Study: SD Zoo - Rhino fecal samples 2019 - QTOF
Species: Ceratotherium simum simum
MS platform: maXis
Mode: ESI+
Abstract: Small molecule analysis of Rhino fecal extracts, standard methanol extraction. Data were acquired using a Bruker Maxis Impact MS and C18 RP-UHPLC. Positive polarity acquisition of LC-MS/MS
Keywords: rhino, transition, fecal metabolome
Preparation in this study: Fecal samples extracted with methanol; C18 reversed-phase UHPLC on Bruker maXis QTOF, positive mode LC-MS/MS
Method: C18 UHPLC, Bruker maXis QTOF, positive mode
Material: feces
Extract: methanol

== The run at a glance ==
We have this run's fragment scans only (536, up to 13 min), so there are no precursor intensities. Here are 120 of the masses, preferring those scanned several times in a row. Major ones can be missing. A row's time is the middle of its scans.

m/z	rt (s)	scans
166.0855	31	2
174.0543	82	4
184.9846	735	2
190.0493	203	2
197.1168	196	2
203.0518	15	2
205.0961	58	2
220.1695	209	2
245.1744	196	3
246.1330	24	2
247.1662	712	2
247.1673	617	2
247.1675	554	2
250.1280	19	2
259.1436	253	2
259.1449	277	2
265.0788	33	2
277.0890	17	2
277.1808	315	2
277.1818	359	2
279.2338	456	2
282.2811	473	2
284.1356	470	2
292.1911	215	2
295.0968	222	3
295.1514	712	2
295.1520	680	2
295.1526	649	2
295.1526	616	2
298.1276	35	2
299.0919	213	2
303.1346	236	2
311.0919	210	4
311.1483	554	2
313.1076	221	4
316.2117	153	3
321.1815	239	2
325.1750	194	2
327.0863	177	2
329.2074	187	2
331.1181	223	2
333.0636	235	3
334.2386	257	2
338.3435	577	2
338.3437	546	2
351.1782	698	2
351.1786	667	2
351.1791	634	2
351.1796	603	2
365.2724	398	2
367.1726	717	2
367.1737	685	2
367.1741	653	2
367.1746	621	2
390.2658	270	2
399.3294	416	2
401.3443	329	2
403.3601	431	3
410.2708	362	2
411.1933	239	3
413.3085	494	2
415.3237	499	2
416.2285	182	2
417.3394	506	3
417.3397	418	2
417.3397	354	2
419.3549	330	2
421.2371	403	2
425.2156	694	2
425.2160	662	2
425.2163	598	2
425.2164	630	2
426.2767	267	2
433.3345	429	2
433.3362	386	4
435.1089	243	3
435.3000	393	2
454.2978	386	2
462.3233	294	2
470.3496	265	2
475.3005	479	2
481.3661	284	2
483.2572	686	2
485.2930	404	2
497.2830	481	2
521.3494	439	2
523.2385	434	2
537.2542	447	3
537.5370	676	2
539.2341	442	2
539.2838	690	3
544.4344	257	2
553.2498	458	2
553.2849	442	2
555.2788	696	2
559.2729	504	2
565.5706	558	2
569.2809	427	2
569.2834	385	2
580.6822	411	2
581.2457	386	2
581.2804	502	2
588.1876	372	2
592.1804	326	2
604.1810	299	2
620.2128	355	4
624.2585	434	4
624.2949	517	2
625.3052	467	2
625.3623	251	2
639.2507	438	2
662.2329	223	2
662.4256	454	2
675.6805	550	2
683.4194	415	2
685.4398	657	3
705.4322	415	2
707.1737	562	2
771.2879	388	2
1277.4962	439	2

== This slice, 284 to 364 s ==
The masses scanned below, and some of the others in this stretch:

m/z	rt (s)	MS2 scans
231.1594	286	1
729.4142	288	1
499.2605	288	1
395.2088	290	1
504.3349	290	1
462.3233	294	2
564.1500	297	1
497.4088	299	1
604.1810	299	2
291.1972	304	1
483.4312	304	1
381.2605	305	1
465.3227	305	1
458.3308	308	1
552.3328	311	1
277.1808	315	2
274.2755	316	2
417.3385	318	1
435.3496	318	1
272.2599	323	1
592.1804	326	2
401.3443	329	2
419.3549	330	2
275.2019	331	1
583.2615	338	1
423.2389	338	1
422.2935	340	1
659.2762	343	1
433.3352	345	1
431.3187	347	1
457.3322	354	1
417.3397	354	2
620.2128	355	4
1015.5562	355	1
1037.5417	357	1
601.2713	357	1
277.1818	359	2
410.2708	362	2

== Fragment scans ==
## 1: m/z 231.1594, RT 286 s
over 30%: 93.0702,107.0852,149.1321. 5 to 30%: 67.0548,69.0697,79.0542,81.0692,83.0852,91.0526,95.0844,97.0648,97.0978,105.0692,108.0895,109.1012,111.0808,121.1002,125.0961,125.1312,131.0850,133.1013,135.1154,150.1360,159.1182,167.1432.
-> Tentatively Dodecanedioic acid, O=C(O)CCCCCCCCCCC(=O)O or a related isomer (C12H22O4, [M+H]+).
Peak formulas, by exact mass:
- 67.0548 C5H7+
- 69.0697 C5H9+
- 79.0542 C6H7+
- 81.0692 C6H9+
- 83.0852 C6H11+
- 91.0526 C7H7+
- 93.0702 C7H9+
- 95.0844 C7H11+
- 97.0648 C6H9O+
- 105.0692 C8H9+
- 107.0852 C8H11+
- 109.1012 C8H13+
- 111.0808 C7H11O+
- 121.1002 C9H13+
- 125.0961 C8H13O+
- 125.1312 C9H17+
- 131.0850 C10H11+
- 133.1013 C10H13+
- 135.1154 C10H15+
- 149.1321 C11H17+
- 167.1432 C11H19O+

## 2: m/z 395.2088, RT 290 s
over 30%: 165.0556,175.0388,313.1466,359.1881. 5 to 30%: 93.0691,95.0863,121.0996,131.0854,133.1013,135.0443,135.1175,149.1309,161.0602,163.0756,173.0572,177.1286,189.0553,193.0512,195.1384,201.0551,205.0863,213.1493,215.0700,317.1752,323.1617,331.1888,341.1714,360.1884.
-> Likely formula C21H30O7 ([M+H]+, ion C21H31O7+).
Peak formulas, by exact mass:
- 93.0691 C7H9+
- 95.0863 C7H11+
- 121.0996 C9H13+
- 131.0854 C10H11+
- 133.1013 C10H13+
- 135.0443 C8H7O2+
- 135.1175 C10H15+
- 149.1309 C11H17+
- 161.0602 C10H9O2+
- 163.0756 C10H11O2+
- 165.0556 C9H9O3+
- 173.0572 C11H9O2+
- 175.0388 C10H7O3+
- 177.1286 C12H17O+
- 189.0553 C11H9O3+
- 195.1384 C12H19O2+
- 201.0551 C12H9O3+
- 205.0863 C12H13O3+
- 213.1493 C12H21O3+
- 215.0700 C13H11O3+
- 317.1752 C19H25O4+
- 323.1617 C21H23O3+
- 331.1888 C20H27O4+
- 341.1714 C21H25O4+
- 359.1881 C21H27O5+

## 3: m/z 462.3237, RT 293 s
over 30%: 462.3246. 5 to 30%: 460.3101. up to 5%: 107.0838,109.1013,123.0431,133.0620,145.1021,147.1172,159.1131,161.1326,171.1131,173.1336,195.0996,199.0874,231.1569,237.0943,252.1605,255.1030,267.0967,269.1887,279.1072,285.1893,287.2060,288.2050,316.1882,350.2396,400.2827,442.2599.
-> Ion formula probably C27H44NO5+.

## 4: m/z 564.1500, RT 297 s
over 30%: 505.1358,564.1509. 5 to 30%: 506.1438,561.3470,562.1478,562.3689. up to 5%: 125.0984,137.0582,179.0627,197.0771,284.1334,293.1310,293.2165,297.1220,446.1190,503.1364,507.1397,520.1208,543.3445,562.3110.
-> Ion formula probably C29H26NO11+. Another ion of the same compound would help confirm this.
Peak formulas, by exact mass:
- 137.0582 C8H9O2+
- 446.1190 C25H20NO7+
- 503.1364 C28H23O9+
- 506.1438 C27H24NO9+
- 520.1208 C27H22NO10+
- 564.1509 C29H26NO11+ precursor

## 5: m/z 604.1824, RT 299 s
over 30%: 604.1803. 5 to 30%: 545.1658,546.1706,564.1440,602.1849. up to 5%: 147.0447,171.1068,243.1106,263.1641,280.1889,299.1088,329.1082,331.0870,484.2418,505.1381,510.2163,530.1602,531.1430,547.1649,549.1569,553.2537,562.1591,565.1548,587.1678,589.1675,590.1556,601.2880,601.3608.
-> Ion formula probably C29H24F6N5O3+. This scan alone may not settle the call.
Ranked candidates for C29H23F6N5O3 [M+H]+:
- Atogepant, CC1C(c2c(F)ccc(F)c2F)CC(NC(=O)c2cnc3c(c2)CC2(C3)C(=O)Nc3ncccc32)C(=O)N1CC(F)(F)F 0.17
- something else 0.83
Peak formulas, by exact mass:
- 549.1569 C28H23F6N2O3+
- 564.1440 C26H20F6N5O3+
- 590.1556 C28H22F6N5O3+
- 604.1803 C29H24F6N5O3+ precursor

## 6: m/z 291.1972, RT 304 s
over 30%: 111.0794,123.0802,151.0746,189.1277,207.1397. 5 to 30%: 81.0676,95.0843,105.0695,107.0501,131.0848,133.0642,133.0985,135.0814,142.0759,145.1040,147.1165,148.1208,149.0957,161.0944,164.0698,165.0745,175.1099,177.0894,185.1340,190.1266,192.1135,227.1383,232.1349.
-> Ion formula C18H27O3+; adduct and structure open.
Peak formulas, by exact mass:
- 95.0843 C7H11+
- 105.0695 C8H9+
- 107.0501 C7H7O+
- 111.0794 C7H11O+
- 123.0802 C8H11O+
- 131.0848 C10H11+
- 133.0642 C9H9O+
- 135.0814 C9H11O+
- 147.1165 C11H15+
- 149.0957 C10H13O+
- 151.0746 C9H11O2+
- 161.0944 C11H13O+
- 175.1099 C12H15O+
- 177.0894 C11H13O2+
- 189.1277 C13H17O+

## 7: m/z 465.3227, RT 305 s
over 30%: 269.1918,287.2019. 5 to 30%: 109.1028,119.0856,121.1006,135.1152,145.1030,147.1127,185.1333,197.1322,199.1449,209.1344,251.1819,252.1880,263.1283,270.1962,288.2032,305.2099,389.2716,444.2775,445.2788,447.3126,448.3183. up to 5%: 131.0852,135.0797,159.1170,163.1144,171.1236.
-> Likely formula C27H44O6 ([M+H]+, ion C27H45O6+).
Ranked candidates for C27H44O6 [M+H]+:
- atroviolacegenin, CC1C2C(CC3C4CC(O)C5CC(O)C(O)CC5(C)C4CCC32C)OC12CCC(CO)CO2 0.17
- something else 0.83
Peak formulas, by exact mass:
- 119.0856 C9H11+
- 121.1006 C9H13+
- 131.0852 C10H11+
- 135.0797 C9H11O+
- 135.1152 C10H15+
- 159.1170 C12H15+
- 185.1333 C14H17+
- 197.1322 C15H17+
- 251.1819 C12H27O5+
- 263.1283 C15H19O4+
- 287.2019 C19H27O2+
- 305.2099 C19H29O3+
- 389.2716 C24H37O4+
- 447.3126 C27H43O5+

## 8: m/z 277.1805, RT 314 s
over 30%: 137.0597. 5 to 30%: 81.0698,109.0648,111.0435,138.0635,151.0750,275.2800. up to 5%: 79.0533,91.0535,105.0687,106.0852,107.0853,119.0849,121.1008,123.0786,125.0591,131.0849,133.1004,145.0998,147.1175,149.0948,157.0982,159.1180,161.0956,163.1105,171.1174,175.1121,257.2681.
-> Ion formula C17H25O3+; adduct and structure open.
Peak formulas, by exact mass:
- 81.0698 C6H9+
- 109.0648 C7H9O+
- 111.0435 C6H7O2+
- 125.0591 C7H9O2+
- 133.1004 C10H13+
- 137.0597 C8H9O2+
- 151.0750 C9H11O2+

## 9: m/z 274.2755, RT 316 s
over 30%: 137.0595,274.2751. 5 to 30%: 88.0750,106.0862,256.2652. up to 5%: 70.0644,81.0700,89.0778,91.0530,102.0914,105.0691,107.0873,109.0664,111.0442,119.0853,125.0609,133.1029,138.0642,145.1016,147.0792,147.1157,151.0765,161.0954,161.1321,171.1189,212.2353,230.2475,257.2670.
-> Ion formula C16H36NO2+; adduct and structure open.
Peak formulas, by exact mass:
- 81.0700 C6H9+
- 230.2475 C14H32NO+
- 256.2652 C16H34NO+
- 274.2751 C16H36NO2+ precursor

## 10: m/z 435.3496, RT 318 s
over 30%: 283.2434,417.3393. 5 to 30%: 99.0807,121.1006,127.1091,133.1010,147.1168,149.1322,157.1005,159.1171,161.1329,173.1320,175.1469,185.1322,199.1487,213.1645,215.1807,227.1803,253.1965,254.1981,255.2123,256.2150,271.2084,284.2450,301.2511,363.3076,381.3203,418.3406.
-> Ion formula C27H47O4+; adduct and structure open.
Peak formulas, by exact mass:
- 99.0807 C6H11O+
- 121.1006 C9H13+
- 133.1010 C10H13+
- 147.1168 C11H15+
- 149.1322 C11H17+
- 157.1005 C12H13+
- 159.1171 C12H15+
- 161.1329 C12H17+
- 173.1320 C13H17+
- 175.1469 C13H19+
- 185.1322 C14H17+
- 199.1487 C15H19+
- 213.1645 C16H21+
- 215.1807 C16H23+
- 227.1803 C17H23+
- 301.2511 C21H33O+
- 417.3393 C27H45O3+

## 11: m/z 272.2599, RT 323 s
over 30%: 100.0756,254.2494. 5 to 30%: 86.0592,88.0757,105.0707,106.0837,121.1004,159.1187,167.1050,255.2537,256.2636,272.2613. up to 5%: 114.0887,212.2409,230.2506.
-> Likely formula C16H33NO2 ([M+H]+, ion C16H34NO2+).
Ranked candidates for C16H33NO2 [M+H]+:
- CCCCCCCCCCCCN1CCOC(O)C1 (in silico) 0.11
- something else 0.89
Peak formulas, by exact mass:
- 86.0592 C4H8NO+
- 88.0757 C4H10NO+
- 100.0756 C5H10NO+
- 105.0707 C8H9+
- 121.1004 C9H13+
- 254.2494 C16H32NO+

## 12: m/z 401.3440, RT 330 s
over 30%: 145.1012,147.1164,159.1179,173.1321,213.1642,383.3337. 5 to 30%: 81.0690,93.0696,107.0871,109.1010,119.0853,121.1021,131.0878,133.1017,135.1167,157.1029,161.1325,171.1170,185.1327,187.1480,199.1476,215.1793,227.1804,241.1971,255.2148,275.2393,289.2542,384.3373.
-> [M+H-2H2O]+ of C27H48O4; probably 5beta-cholestane-3alpha,7alpha,12alpha,26-tetrol, CC(CO)CCCC(C)C1CCC2C3C(O)CC4CC(O)CCC4(C)C3CC(O)C12C or a near isomer.
Ranked candidates for C27H48O4 [M+H-2H2O]+:
- 5beta-cholestane-3alpha,7alpha,12alpha,26-tetrol, CC(CO)CCCC(C)C1CCC2C3C(O)CC4CC(O)CCC4(C)C3CC(O)C12C 0.18
- something else 0.82
Peak formulas, by exact mass:
- 81.0690 C6H9+
- 93.0696 C7H9+
- 109.1010 C8H13+
- 119.0853 C9H11+
- 121.1021 C9H13+
- 133.1017 C10H13+
- 135.1167 C10H15+
- 145.1012 C11H13+
- 147.1164 C11H15+
- 159.1179 C12H15+
- 161.1325 C12H17+
- 171.1170 C13H15+
- 173.1321 C13H17+
- 185.1327 C14H17+
- 187.1480 C14H19+
- 199.1476 C15H19+
- 213.1642 C16H21+
- 215.1793 C16H23+
- 227.1804 C17H23+
- 289.2542 C20H33O+
- 383.3337 C27H43O+

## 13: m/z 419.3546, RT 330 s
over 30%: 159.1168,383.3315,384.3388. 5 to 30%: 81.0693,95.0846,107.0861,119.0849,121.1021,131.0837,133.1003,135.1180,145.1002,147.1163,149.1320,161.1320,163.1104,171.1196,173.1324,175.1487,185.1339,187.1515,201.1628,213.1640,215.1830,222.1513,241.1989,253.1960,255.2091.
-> Elutes with scan 12, and together they fit one molecule, C27H48O4, as [M+H-2H2O]+ there and [M+H-H2O]+ here. That would make the ion C27H47O3+.
Peak formulas, by exact mass:
- 81.0693 C6H9+
- 95.0846 C7H11+
- 107.0861 C8H11+
- 119.0849 C9H11+
- 121.1021 C9H13+
- 131.0837 C10H11+
- 133.1003 C10H13+
- 135.1180 C10H15+
- 145.1002 C11H13+
- 147.1163 C11H15+
- 149.1320 C11H17+
- 159.1168 C12H15+
- 161.1320 C12H17+
- 163.1104 C11H15O+
- 173.1324 C13H17+
- 175.1487 C13H19+
- 185.1339 C14H17+
- 201.1628 C15H21+
- 213.1640 C16H21+
- 383.3315 C27H43O+

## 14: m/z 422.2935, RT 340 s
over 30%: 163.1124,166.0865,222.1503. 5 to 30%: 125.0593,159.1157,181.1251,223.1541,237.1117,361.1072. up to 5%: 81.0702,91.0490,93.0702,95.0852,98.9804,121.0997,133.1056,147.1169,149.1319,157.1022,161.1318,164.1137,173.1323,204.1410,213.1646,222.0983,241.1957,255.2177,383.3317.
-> Ion formula C24H40NO5+; adduct and structure open.
Peak formulas, by exact mass:
- 125.0593 C7H9O2+
- 159.1157 C12H15+
- 163.1124 C11H15O+
- 166.0865 C9H12NO2+
- 173.1323 C13H17+
- 222.1503 C13H20NO2+
- 237.1117 C13H17O4+
- 241.1957 C18H25+

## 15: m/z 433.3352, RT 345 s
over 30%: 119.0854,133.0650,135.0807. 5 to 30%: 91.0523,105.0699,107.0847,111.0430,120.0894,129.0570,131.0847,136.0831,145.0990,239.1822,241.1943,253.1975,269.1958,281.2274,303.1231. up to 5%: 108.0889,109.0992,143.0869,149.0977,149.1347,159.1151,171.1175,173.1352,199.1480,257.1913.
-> Ion formula probably C27H45O4+. This scan alone may not settle the call.
Peak formulas, by exact mass:
- 91.0523 C7H7+
- 105.0699 C8H9+
- 107.0847 C8H11+
- 109.0992 C8H13+
- 111.0430 C6H7O2+
- 119.0854 C9H11+
- 131.0847 C10H11+
- 133.0650 C9H9O+
- 135.0807 C9H11O+
- 143.0869 C11H11+
- 145.0990 C11H13+
- 159.1151 C12H15+
- 171.1175 C13H15+
- 199.1480 C15H19+
- 241.1943 C18H25+
- 257.1913 C18H25O+

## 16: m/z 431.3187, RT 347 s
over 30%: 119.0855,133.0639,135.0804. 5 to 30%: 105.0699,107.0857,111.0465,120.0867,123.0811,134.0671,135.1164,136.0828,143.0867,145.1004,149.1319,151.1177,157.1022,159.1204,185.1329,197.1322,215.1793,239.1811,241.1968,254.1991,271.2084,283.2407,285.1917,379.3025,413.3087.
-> Likely formula C27H42O4 ([M+H]+, ion C27H43O4+). This scan alone may not settle the call.
Peak formulas, by exact mass:
- 105.0699 C8H9+
- 107.0857 C8H11+
- 119.0855 C9H11+
- 123.0811 C8H11O+
- 133.0639 C9H9O+
- 135.0804 C9H11O+
- 135.1164 C10H15+
- 143.0867 C11H11+
- 145.1004 C11H13+
- 149.1319 C11H17+
- 157.1022 C12H13+
- 185.1329 C14H17+
- 197.1322 C15H17+
- 215.1793 C16H23+
- 239.1811 C18H23+
- 241.1968 C18H25+
- 283.2407 C21H31+

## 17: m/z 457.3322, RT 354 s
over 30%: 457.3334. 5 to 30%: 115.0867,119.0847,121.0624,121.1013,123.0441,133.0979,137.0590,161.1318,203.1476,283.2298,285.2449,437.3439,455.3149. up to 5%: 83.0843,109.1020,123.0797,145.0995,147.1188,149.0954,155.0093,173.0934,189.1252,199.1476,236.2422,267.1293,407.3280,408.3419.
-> Ion formula C29H45O4+; adduct and structure open. This scan alone may not settle the call.

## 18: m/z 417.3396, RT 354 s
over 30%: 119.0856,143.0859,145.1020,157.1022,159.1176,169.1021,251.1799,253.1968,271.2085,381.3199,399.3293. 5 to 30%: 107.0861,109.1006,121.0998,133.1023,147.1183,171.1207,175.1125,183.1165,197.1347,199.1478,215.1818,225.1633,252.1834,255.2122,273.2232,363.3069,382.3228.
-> Ion formula C27H45O3+; adduct and structure open.
Peak formulas, by exact mass:
- 107.0861 C8H11+
- 109.1006 C8H13+
- 119.0856 C9H11+
- 121.0998 C9H13+
- 133.1023 C10H13+
- 143.0859 C11H11+
- 145.1020 C11H13+
- 157.1022 C12H13+
- 159.1176 C12H15+
- 169.1021 C13H13+
- 175.1125 C12H15O+
- 183.1165 C14H15+
- 199.1478 C15H19+
- 225.1633 C17H21+
- 255.2122 C19H27+
- 273.2232 C19H29O+
- 363.3069 C27H39+

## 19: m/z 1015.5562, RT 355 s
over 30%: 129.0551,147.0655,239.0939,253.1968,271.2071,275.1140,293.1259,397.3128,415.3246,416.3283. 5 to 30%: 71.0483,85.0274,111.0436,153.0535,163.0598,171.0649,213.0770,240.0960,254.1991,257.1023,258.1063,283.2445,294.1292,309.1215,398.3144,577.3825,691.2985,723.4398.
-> Likely formula C51H82O20 ([M+H]+, ion C51H83O20+).
Peak formulas, by exact mass:
- 71.0483 C4H7O+
- 85.0274 C4H5O2+
- 111.0436 C6H7O2+
- 129.0551 C6H9O3+
- 147.0655 C6H11O4+
- 153.0535 C8H9O3+
- 163.0598 C6H11O5+
- 171.0649 C8H11O4+
- 213.0770 C10H13O5+
- 253.1968 C19H25+
- 257.1023 C12H17O6+
- 271.2071 C19H27O+
- 275.1140 C12H19O7+
- 397.3128 C27H41O2+
- 577.3825 C37H53O5+
- 691.2985 C28H51O19+
- 723.4398 C32H67O17+

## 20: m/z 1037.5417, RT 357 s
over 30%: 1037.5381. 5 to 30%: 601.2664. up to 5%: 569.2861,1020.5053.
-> Elutes with scan 19, and together they fit one molecule, C51H82O20, as [M+H]+ there and [M+Na]+ here. So this ion is probably C51H82NaO20+.

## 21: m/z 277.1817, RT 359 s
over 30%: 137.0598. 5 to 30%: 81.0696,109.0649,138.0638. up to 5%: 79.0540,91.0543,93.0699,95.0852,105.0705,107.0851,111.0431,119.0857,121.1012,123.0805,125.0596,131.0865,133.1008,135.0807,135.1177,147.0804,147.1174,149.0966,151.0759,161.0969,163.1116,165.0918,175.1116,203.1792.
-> Ion formula C17H25O3+; adduct and structure open.
Peak formulas, by exact mass:
- 81.0696 C6H9+
- 109.0649 C7H9O+
- 137.0598 C8H9O2+

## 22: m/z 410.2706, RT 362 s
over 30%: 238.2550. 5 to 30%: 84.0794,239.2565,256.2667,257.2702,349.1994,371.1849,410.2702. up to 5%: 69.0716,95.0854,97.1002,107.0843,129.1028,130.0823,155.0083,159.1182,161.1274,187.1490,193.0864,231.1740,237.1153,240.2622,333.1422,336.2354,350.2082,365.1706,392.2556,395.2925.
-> Ion formula C19H41NO6P+; adduct and structure open.

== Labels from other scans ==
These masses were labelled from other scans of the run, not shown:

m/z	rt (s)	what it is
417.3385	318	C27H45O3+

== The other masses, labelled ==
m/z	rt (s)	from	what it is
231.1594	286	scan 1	tentatively Dodecanedioic acid or an isomer, C12H22O4 [M+H]+
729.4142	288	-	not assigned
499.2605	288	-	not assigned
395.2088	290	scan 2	probably C21H30O7 [M+H]+
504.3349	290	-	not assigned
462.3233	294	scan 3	tentatively C27H44NO5+
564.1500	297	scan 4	tentatively C29H26NO11+
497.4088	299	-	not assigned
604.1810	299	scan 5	tentatively C29H24F6N5O3+
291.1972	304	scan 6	C18H27O3+
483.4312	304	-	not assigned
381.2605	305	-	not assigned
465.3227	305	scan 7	probably C27H44O6 [M+H]+
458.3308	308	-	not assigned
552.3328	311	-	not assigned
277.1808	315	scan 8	C17H25O3+
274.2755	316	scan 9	C16H36NO2+
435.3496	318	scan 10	C27H47O4+
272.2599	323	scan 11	probably C16H33NO2 [M+H]+
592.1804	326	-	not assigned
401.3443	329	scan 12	likely 5beta-cholestane-3alpha,7alpha,12alpha,26-tetrol or an isomer, C27H48O4 [M+H-2H2O]+
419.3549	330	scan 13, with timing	probably [M+H-H2O]+ of the molecule that gives 401.3443 (C27H48O4)
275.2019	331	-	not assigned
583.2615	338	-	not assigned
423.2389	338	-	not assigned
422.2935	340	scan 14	C24H40NO5+
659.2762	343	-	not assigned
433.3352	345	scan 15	tentatively C27H45O4+
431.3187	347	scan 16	probably C27H42O4 [M+H]+
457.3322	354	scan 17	probably C29H45O4+
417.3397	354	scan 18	C27H45O3+
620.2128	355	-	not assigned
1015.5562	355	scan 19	probably C51H82O20 [M+H]+
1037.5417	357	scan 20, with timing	probably [M+Na]+ of the molecule that gives 1015.5562 (C51H82O20)
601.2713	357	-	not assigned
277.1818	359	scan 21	C17H25O3+
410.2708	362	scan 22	probably C19H41NO6P+

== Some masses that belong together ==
- At 329 s, 2 masses probably come from one molecule, likely 5beta-cholestane-3alpha,7alpha,12alpha,26-tetrol or an isomer (C27H48O4): 401.3443 [M+H-2H2O]+ and 419.3549 [M+H-H2O]+.
- At 355 s, 2 masses probably come from one molecule, C51H82O20: 1015.5562 [M+H]+ and 1037.5417 [M+Na]+.